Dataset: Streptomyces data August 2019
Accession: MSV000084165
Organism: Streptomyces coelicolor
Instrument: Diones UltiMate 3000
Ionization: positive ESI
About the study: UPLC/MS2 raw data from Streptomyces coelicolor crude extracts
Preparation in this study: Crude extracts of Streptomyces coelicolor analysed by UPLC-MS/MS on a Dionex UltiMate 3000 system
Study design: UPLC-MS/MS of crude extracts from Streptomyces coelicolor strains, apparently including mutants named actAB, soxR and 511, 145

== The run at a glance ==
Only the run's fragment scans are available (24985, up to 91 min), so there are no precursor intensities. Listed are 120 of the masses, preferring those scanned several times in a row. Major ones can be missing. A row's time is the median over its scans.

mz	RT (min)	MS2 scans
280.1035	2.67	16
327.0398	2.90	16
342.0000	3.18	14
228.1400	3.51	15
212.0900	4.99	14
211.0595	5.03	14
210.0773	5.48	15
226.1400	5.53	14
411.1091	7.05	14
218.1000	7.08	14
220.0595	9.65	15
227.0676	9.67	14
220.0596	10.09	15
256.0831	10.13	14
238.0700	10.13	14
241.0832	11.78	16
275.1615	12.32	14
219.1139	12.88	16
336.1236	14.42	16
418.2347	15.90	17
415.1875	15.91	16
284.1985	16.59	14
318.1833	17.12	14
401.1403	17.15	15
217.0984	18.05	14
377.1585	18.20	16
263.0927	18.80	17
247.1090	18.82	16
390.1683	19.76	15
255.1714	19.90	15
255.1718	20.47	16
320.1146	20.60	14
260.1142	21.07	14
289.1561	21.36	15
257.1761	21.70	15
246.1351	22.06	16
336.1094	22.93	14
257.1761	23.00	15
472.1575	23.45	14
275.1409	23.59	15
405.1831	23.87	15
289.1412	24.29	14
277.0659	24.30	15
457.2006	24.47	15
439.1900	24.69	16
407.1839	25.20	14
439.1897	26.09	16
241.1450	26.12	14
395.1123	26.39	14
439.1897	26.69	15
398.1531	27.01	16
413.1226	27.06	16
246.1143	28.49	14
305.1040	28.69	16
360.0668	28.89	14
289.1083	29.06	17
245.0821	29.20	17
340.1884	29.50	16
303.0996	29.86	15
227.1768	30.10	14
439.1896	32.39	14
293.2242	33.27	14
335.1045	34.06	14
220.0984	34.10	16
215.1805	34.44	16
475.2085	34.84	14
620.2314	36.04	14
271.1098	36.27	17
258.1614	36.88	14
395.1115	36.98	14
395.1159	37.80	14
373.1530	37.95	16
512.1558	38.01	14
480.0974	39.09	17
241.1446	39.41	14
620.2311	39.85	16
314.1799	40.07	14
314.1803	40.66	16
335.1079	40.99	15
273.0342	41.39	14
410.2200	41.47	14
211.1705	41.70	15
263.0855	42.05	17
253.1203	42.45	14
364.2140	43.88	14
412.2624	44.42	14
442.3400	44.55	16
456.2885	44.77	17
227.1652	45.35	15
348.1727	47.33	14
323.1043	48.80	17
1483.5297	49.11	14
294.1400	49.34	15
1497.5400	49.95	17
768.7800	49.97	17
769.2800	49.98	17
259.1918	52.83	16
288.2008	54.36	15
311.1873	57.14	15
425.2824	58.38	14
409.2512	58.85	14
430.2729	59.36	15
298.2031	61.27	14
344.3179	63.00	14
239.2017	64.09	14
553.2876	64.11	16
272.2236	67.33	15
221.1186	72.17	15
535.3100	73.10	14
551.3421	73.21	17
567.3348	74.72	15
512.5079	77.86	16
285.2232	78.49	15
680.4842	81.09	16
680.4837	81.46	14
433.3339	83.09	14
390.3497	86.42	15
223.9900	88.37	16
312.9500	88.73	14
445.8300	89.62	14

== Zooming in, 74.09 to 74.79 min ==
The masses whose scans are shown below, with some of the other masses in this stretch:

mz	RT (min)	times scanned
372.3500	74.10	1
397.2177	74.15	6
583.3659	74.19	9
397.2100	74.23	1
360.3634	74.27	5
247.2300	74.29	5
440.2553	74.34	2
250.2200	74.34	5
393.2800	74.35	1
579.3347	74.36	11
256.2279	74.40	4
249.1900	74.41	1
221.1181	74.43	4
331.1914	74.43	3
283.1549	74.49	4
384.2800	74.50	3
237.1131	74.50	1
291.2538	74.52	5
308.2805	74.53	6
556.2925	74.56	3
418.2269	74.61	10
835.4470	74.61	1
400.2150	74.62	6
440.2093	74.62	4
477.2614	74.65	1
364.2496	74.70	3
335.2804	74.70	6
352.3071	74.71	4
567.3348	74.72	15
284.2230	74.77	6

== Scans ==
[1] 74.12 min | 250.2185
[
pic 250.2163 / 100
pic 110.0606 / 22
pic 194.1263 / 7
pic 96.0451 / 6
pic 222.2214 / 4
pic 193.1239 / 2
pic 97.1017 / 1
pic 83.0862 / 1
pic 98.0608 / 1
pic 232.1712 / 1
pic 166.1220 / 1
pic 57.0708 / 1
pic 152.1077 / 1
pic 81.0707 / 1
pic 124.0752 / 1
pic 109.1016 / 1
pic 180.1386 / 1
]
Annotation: Likely formula C16H27NO ([M+H]+, ion C16H28NO+). (p = 0.89).
Peak assignments:
- 250.2163: precursor
- 222.2214: C15H28N+
- 180.1386: C11H18NO+
- 152.1077: C9H14NO+
- 124.0752: C7H10NO+
- 110.0606: C6H8NO+
- 109.1016: C8H13+
- 98.0608: C5H8NO+
- 97.1017: C7H13+
- 96.0451: C5H6NO+
- 83.0862: C6H11+
- 81.0707: C6H9+
- 57.0708: C4H9+

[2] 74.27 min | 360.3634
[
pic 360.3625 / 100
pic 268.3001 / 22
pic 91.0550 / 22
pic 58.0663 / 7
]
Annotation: Cetalkonium, CCCCCCCCCCCCCCCC[N+](C)(C)Cc1ccccc1 or a close isomer (C25H46N, [M]+). (p = 0.97). Class: Benzene and substituted derivatives.
Peak assignments:
- 360.3625: precursor
- 268.3001: C18H38N+
- 91.0550: C7H7+
- 58.0663: C3H8N+

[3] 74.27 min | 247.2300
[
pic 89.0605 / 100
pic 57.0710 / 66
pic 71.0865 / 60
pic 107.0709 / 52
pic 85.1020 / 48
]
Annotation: [M+H]+ of C14H30O3; a weak lead is 2-(2-decoxyethoxy)ethanol, CCCCCCCCCCOCCOCCO or something close to it. (p = 0.69). Class: Organooxygen compounds.
Peak assignments:
- 107.0709: C4H11O3+
- 85.1020: C6H13+
- 71.0865: C5H11+
- 57.0710: C4H9+

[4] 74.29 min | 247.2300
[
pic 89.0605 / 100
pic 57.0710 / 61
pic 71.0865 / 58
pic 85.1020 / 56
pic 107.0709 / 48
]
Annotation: Likely formula C14H30O3 ([M+H]+, ion C14H31O3+). (p = 0.77).
Possible structures for C14H30O3 [M+H]+ (probability):
- 2-(2-decoxyethoxy)ethanol, CCCCCCCCCCOCCOCCO: 35%
- 2-[2-(8-methylnonoxy)ethoxy]ethanol, CC(C)CCCCCCCOCCOCCO: 4%
- not listed: 61%
Peak assignments:
- 107.0709: C4H11O3+
- 85.1020: C6H13+
- 71.0865: C5H11+
- 57.0710: C4H9+

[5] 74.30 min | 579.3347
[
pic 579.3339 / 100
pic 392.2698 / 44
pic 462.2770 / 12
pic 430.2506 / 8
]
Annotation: Tentative formulas, best first: C35H47O7+, score 0.34.

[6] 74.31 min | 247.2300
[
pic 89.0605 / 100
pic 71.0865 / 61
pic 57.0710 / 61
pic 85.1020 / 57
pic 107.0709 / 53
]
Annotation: Likely formula C14H30O3 ([M+H]+, ion C14H31O3+). (p = 0.77).
Possible structures for C14H30O3 [M+H]+ (probability):
- 2-(2-decoxyethoxy)ethanol, CCCCCCCCCCOCCOCCO: 35%
- 2-[2-(8-methylnonoxy)ethoxy]ethanol, CC(C)CCCCCCCOCCOCCO: 4%
- not listed: 61%
Peak assignments:
- 107.0709: C4H11O3+
- 85.1020: C6H13+
- 71.0865: C5H11+
- 57.0710: C4H9+

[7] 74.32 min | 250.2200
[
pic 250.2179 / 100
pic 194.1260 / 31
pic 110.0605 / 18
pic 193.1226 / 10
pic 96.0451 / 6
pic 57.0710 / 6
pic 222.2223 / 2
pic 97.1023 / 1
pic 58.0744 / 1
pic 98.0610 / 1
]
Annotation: Not annotated.

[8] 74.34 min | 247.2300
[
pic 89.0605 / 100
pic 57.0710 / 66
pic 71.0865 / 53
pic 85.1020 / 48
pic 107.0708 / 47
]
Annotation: Likely formula C14H30O3 ([M+H]+, ion C14H31O3+). (p = 0.77).
Possible structures for C14H30O3 [M+H]+ (probability):
- 2-(2-decoxyethoxy)ethanol, CCCCCCCCCCOCCOCCO: 35%
- 2-[2-(8-methylnonoxy)ethoxy]ethanol, CC(C)CCCCCCCOCCOCCO: 4%
- not listed: 61%
Peak assignments:
- 107.0708: C4H11O3+
- 85.1020: C6H13+
- 71.0865: C5H11+
- 57.0710: C4H9+

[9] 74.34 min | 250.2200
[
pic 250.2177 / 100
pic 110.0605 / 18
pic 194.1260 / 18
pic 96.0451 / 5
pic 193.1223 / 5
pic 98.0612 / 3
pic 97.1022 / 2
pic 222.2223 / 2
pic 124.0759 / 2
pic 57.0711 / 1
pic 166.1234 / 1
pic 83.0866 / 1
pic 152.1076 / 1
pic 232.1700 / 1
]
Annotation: Not annotated.

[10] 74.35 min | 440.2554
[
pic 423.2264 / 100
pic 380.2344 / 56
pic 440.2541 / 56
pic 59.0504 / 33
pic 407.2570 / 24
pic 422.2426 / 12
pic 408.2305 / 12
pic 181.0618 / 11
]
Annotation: Composition C25H34N3O4+; not identified further.

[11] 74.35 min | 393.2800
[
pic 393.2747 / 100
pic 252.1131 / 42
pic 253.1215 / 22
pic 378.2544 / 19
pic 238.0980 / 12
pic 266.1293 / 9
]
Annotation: Tentative formulas, best first: C19H41N2O4S+, score 0.60. If right, neutral C19H40N2O4S, [M+H]+.

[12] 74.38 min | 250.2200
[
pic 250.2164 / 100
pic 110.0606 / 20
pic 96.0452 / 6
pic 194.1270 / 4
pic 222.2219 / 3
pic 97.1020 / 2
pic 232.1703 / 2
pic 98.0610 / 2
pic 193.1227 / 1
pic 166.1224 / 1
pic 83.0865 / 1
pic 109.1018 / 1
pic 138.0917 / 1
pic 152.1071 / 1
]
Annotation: No confident match or formula.

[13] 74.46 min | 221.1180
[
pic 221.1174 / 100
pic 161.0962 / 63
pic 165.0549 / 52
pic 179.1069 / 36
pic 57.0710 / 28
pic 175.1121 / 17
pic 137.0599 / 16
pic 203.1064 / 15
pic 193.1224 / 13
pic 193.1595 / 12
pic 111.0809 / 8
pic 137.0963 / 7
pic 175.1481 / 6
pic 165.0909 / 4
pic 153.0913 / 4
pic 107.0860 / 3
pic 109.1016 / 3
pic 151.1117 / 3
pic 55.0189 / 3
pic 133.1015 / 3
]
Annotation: Composition C13H17O3+; not identified further. (p = 1.00).
Peak assignments:
- 221.1174: precursor
- 203.1064: C13H15O2+
- 193.1224: C12H17O2+
- 179.1069: C11H15O2+
- 175.1121: C12H15O+
- 165.0909: C10H13O2+
- 165.0549: C9H9O3+
- 161.0962: C11H13O+
- 153.0913: C9H13O2+
- 151.1117: C10H15O+
- 137.0963: C9H13O+
- 137.0599: C8H9O2+
- 133.1015: C10H13+
- 111.0809: C7H11O+
- 109.1016: C8H13+
- 107.0860: C8H11+
- 57.0710: C4H9+
- 55.0189: C3H3O+

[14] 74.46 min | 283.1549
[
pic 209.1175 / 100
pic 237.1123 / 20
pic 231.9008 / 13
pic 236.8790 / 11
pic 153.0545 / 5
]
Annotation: Ion formula probably C15H23O5+. (p = 0.61).
Peak assignments:
- 237.1123: C13H17O4+
- 209.1175: C12H17O3+
- 153.0545: C8H9O3+

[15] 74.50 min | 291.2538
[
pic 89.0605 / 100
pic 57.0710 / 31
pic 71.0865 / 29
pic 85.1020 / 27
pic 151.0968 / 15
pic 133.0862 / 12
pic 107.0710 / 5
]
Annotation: [M+H]+ of C16H34O4; a weak lead is 2-[2-(2-decoxyethoxy)ethoxy]ethanol, CCCCCCCCCCOCCOCCOCCO or something close to it. (p = 0.54). Class: Organooxygen compounds.
Peak assignments:
- 151.0968: C6H15O4+
- 107.0710: C4H11O3+
- 85.1020: C6H13+
- 71.0865: C5H11+
- 57.0710: C4H9+

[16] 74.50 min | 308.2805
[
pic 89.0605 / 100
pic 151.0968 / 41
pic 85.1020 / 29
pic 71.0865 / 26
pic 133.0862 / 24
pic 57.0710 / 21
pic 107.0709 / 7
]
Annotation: Comes out with scan 15, and together they fit one molecule, C16H34O4, as [M+H]+ there and [M+NH4]+ here. That would make the ion C16H38NO4+.
Possible structures for C16H34O4 [M+NH4]+ (probability):
- 2-[2-(2-decoxyethoxy)ethoxy]ethanol, CCCCCCCCCCOCCOCCOCCO: 49%
- 2-[2-[2-(8-methylnonoxy)ethoxy]ethoxy]ethanol, CC(C)CCCCCCCOCCOCCOCCO: 14%
- 2-[2-[2-(3-methylnonoxy)ethoxy]ethoxy]ethanol, CCCCCCC(C)CCOCCOCCOCCO: 6%
- 2-[2-[2-(7-methylnonoxy)ethoxy]ethoxy]ethanol, CCC(C)CCCCCCOCCOCCOCCO: 4%
- not listed: 27%
Peak assignments:
- 151.0968: C6H15O4+
- 107.0709: C4H11O3+
- 85.1020: C6H13+
- 71.0865: C5H11+
- 57.0710: C4H9+

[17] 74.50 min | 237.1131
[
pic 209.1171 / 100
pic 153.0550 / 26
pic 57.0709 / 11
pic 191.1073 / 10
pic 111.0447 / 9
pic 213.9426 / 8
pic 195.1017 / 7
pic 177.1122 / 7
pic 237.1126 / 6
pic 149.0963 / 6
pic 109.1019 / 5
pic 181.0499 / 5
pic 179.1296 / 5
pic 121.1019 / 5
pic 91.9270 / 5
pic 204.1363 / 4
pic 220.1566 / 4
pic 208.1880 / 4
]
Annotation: Composition C13H17O4+; not identified further. (p = 0.99).
Peak assignments:
- 237.1126: precursor
- 209.1171: C12H17O3+
- 195.1017: C11H15O3+
- 191.1073: C12H15O2+
- 181.0499: C9H9O4+
- 153.0550: C8H9O3+
- 149.0963: C10H13O+
- 121.1019: C9H13+
- 111.0447: C6H7O2+
- 109.1019: C8H13+
- 57.0709: C4H9+

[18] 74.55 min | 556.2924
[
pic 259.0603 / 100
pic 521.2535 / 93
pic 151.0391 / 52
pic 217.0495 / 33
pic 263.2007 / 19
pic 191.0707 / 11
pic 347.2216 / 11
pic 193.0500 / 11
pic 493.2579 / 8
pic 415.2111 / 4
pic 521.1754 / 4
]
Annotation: Neutral losses: H2O + NH3 to 521.2535. Tentative formulas, best first: C31H42NO8+, score 0.35; C24H47NO11P+, score 0.14.

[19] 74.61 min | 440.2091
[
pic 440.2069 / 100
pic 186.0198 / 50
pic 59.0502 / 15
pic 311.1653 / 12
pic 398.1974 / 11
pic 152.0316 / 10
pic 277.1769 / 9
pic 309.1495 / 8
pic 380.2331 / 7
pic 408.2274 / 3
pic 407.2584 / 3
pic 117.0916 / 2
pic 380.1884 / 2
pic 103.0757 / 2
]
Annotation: Neutral losses: C2H2O to 398.1974, C5H7NO3 to 311.1653. Fragments with one fitting formula: 59.0502 C3H7O+.

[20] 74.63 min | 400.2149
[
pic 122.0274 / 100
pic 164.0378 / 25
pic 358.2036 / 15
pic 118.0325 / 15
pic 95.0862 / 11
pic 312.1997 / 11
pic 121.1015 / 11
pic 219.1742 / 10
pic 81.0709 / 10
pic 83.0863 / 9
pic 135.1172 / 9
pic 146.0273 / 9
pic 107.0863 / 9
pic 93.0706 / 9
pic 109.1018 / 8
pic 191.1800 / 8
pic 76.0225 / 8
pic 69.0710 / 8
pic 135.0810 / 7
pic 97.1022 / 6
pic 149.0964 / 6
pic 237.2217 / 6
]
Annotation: Neutral losses: C2H2O to 358.2036. Fragments with one fitting formula: 135.1172 C10H15+, 135.0810 C9H11O+, 121.1015 C9H13+, 109.1018 C8H13+, 107.0863 C8H11+, 97.1022 C7H13+, 95.0862 C7H11+, 93.0706 C7H9+, 83.0863 C6H11+, 81.0709 C6H9+, 69.0710 C5H9+.

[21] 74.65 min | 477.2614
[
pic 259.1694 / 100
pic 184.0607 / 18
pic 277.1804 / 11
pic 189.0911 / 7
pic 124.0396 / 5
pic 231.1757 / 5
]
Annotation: Tentative formulas, best first: C25H37N2O7+, score 0.30.

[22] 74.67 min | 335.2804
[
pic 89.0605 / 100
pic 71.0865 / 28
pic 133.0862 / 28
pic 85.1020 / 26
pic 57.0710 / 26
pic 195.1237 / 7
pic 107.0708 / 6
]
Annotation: [M+H]+ of C18H38O5; a weak lead is 2-[2-[2-(2-decoxyethoxy)ethoxy]ethoxy]ethanol, CCCCCCCCCCOCCOCCOCCOCCO or something close to it. (p = 0.70). Class: Organooxygen compounds.
Peak assignments:
- 195.1237: C8H19O5+
- 107.0708: C4H11O3+
- 85.1020: C6H13+
- 71.0865: C5H11+
- 57.0710: C4H9+

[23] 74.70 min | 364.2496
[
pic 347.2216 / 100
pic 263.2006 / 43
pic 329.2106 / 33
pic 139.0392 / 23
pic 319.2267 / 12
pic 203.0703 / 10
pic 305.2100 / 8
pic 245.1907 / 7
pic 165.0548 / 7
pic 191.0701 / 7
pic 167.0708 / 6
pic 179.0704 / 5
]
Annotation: Composition C21H34NO4+; not identified further. (p = 0.99).
Peak assignments:
- 347.2216: C21H31O4+
- 329.2106: C21H29O3+
- 319.2267: C20H31O3+
- 263.2006: C17H27O2+
- 245.1907: C17H25O+
- 191.0701: C11H11O3+
- 179.0704: C10H11O3+
- 167.0708: C9H11O3+
- 165.0548: C9H9O3+
- 139.0392: C7H7O3+

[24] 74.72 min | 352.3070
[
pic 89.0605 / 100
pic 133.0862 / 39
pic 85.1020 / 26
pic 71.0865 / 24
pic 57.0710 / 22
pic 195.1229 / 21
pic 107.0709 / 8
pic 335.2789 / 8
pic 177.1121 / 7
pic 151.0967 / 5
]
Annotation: Comes out with scan 22, and together they fit one molecule, C18H38O5, as [M+H]+ there and [M+NH4]+ here. So this ion is probably C18H42NO5+.
Possible structures for C18H38O5 [M+NH4]+ (probability):
- 2-[2-[2-(2-decoxyethoxy)ethoxy]ethoxy]ethanol, CCCCCCCCCCOCCOCCOCCOCCO: 37%
- 2-[2-[2-[2-(8-methylnonoxy)ethoxy]ethoxy]ethoxy]ethanol, CC(C)CCCCCCCOCCOCCOCCOCCO: 5%
- not listed: 58%
Peak assignments:
- 335.2789: C18H39O5+
- 195.1229: C8H19O5+
- 151.0967: C6H15O4+
- 107.0709: C4H11O3+
- 85.1020: C6H13+
- 71.0865: C5H11+
- 57.0710: C4H9+

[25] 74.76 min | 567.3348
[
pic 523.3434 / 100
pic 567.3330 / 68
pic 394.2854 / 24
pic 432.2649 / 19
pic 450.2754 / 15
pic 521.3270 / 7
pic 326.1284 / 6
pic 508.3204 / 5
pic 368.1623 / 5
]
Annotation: Neutral losses: CO2 to 523.3434. Tentative formulas, best first: C35H43N4O3+, score 0.11.

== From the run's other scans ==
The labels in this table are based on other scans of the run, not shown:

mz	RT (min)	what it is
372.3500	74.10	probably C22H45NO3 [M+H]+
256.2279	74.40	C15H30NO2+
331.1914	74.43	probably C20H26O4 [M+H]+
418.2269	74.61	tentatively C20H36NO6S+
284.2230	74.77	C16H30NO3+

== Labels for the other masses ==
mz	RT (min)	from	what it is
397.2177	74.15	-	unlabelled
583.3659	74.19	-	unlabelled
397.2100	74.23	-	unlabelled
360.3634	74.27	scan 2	Cetalkonium or an isomer, C25H46N [M]+, usually a lab contaminant
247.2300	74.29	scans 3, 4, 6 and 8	tentatively 2-(2-decoxyethoxy)ethanol or an isomer, C14H30O3 [M+H]+, usually a lab contaminant
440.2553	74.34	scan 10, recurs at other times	probably C25H34N3O4+ (perhaps background, or a peak's tail)
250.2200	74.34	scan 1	probably C16H27NO [M+H]+
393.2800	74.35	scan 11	unlabelled
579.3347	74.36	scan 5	unlabelled
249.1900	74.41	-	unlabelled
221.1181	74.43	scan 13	C13H17O3+
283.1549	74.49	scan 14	tentatively C15H23O5+
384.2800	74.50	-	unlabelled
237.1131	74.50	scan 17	C13H17O4+
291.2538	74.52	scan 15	tentatively 2-[2-(2-decoxyethoxy)ethoxy]ethanol or an isomer, C16H34O4 [M+H]+, usually a lab contaminant
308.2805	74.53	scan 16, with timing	probably [M+NH4]+ of the molecule that gives 291.2538 (tentatively 2-[2-(2-decoxyethoxy)ethoxy]ethanol or an isomer), usually a lab contaminant
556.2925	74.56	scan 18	unlabelled
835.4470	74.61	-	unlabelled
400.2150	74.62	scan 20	unlabelled
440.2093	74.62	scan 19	unlabelled
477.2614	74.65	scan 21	unlabelled
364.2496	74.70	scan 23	C21H34NO4+
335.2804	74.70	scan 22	tentatively 2-[2-[2-(2-decoxyethoxy)ethoxy]ethoxy]ethanol or an isomer, C18H38O5 [M+H]+, usually a lab contaminant
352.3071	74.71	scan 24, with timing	probably [M+NH4]+ of the molecule that gives 335.2804 (C18H38O5), usually a lab contaminant
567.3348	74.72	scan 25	unlabelled

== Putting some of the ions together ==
- At 74.52 min, 2 masses probably come from one molecule, tentatively 2-[2-(2-decoxyethoxy)ethoxy]ethanol or an isomer (C16H34O4), usually a lab contaminant: 291.2538 [M+H]+ and 308.2805 [M+NH4]+.
- At 74.70 min, 2 masses probably come from one molecule, tentatively 2-[2-[2-(2-decoxyethoxy)ethoxy]ethoxy]ethanol or an isomer (C18H38O5), usually a lab contaminant: 335.2804 [M+H]+ and 352.3071 [M+NH4]+.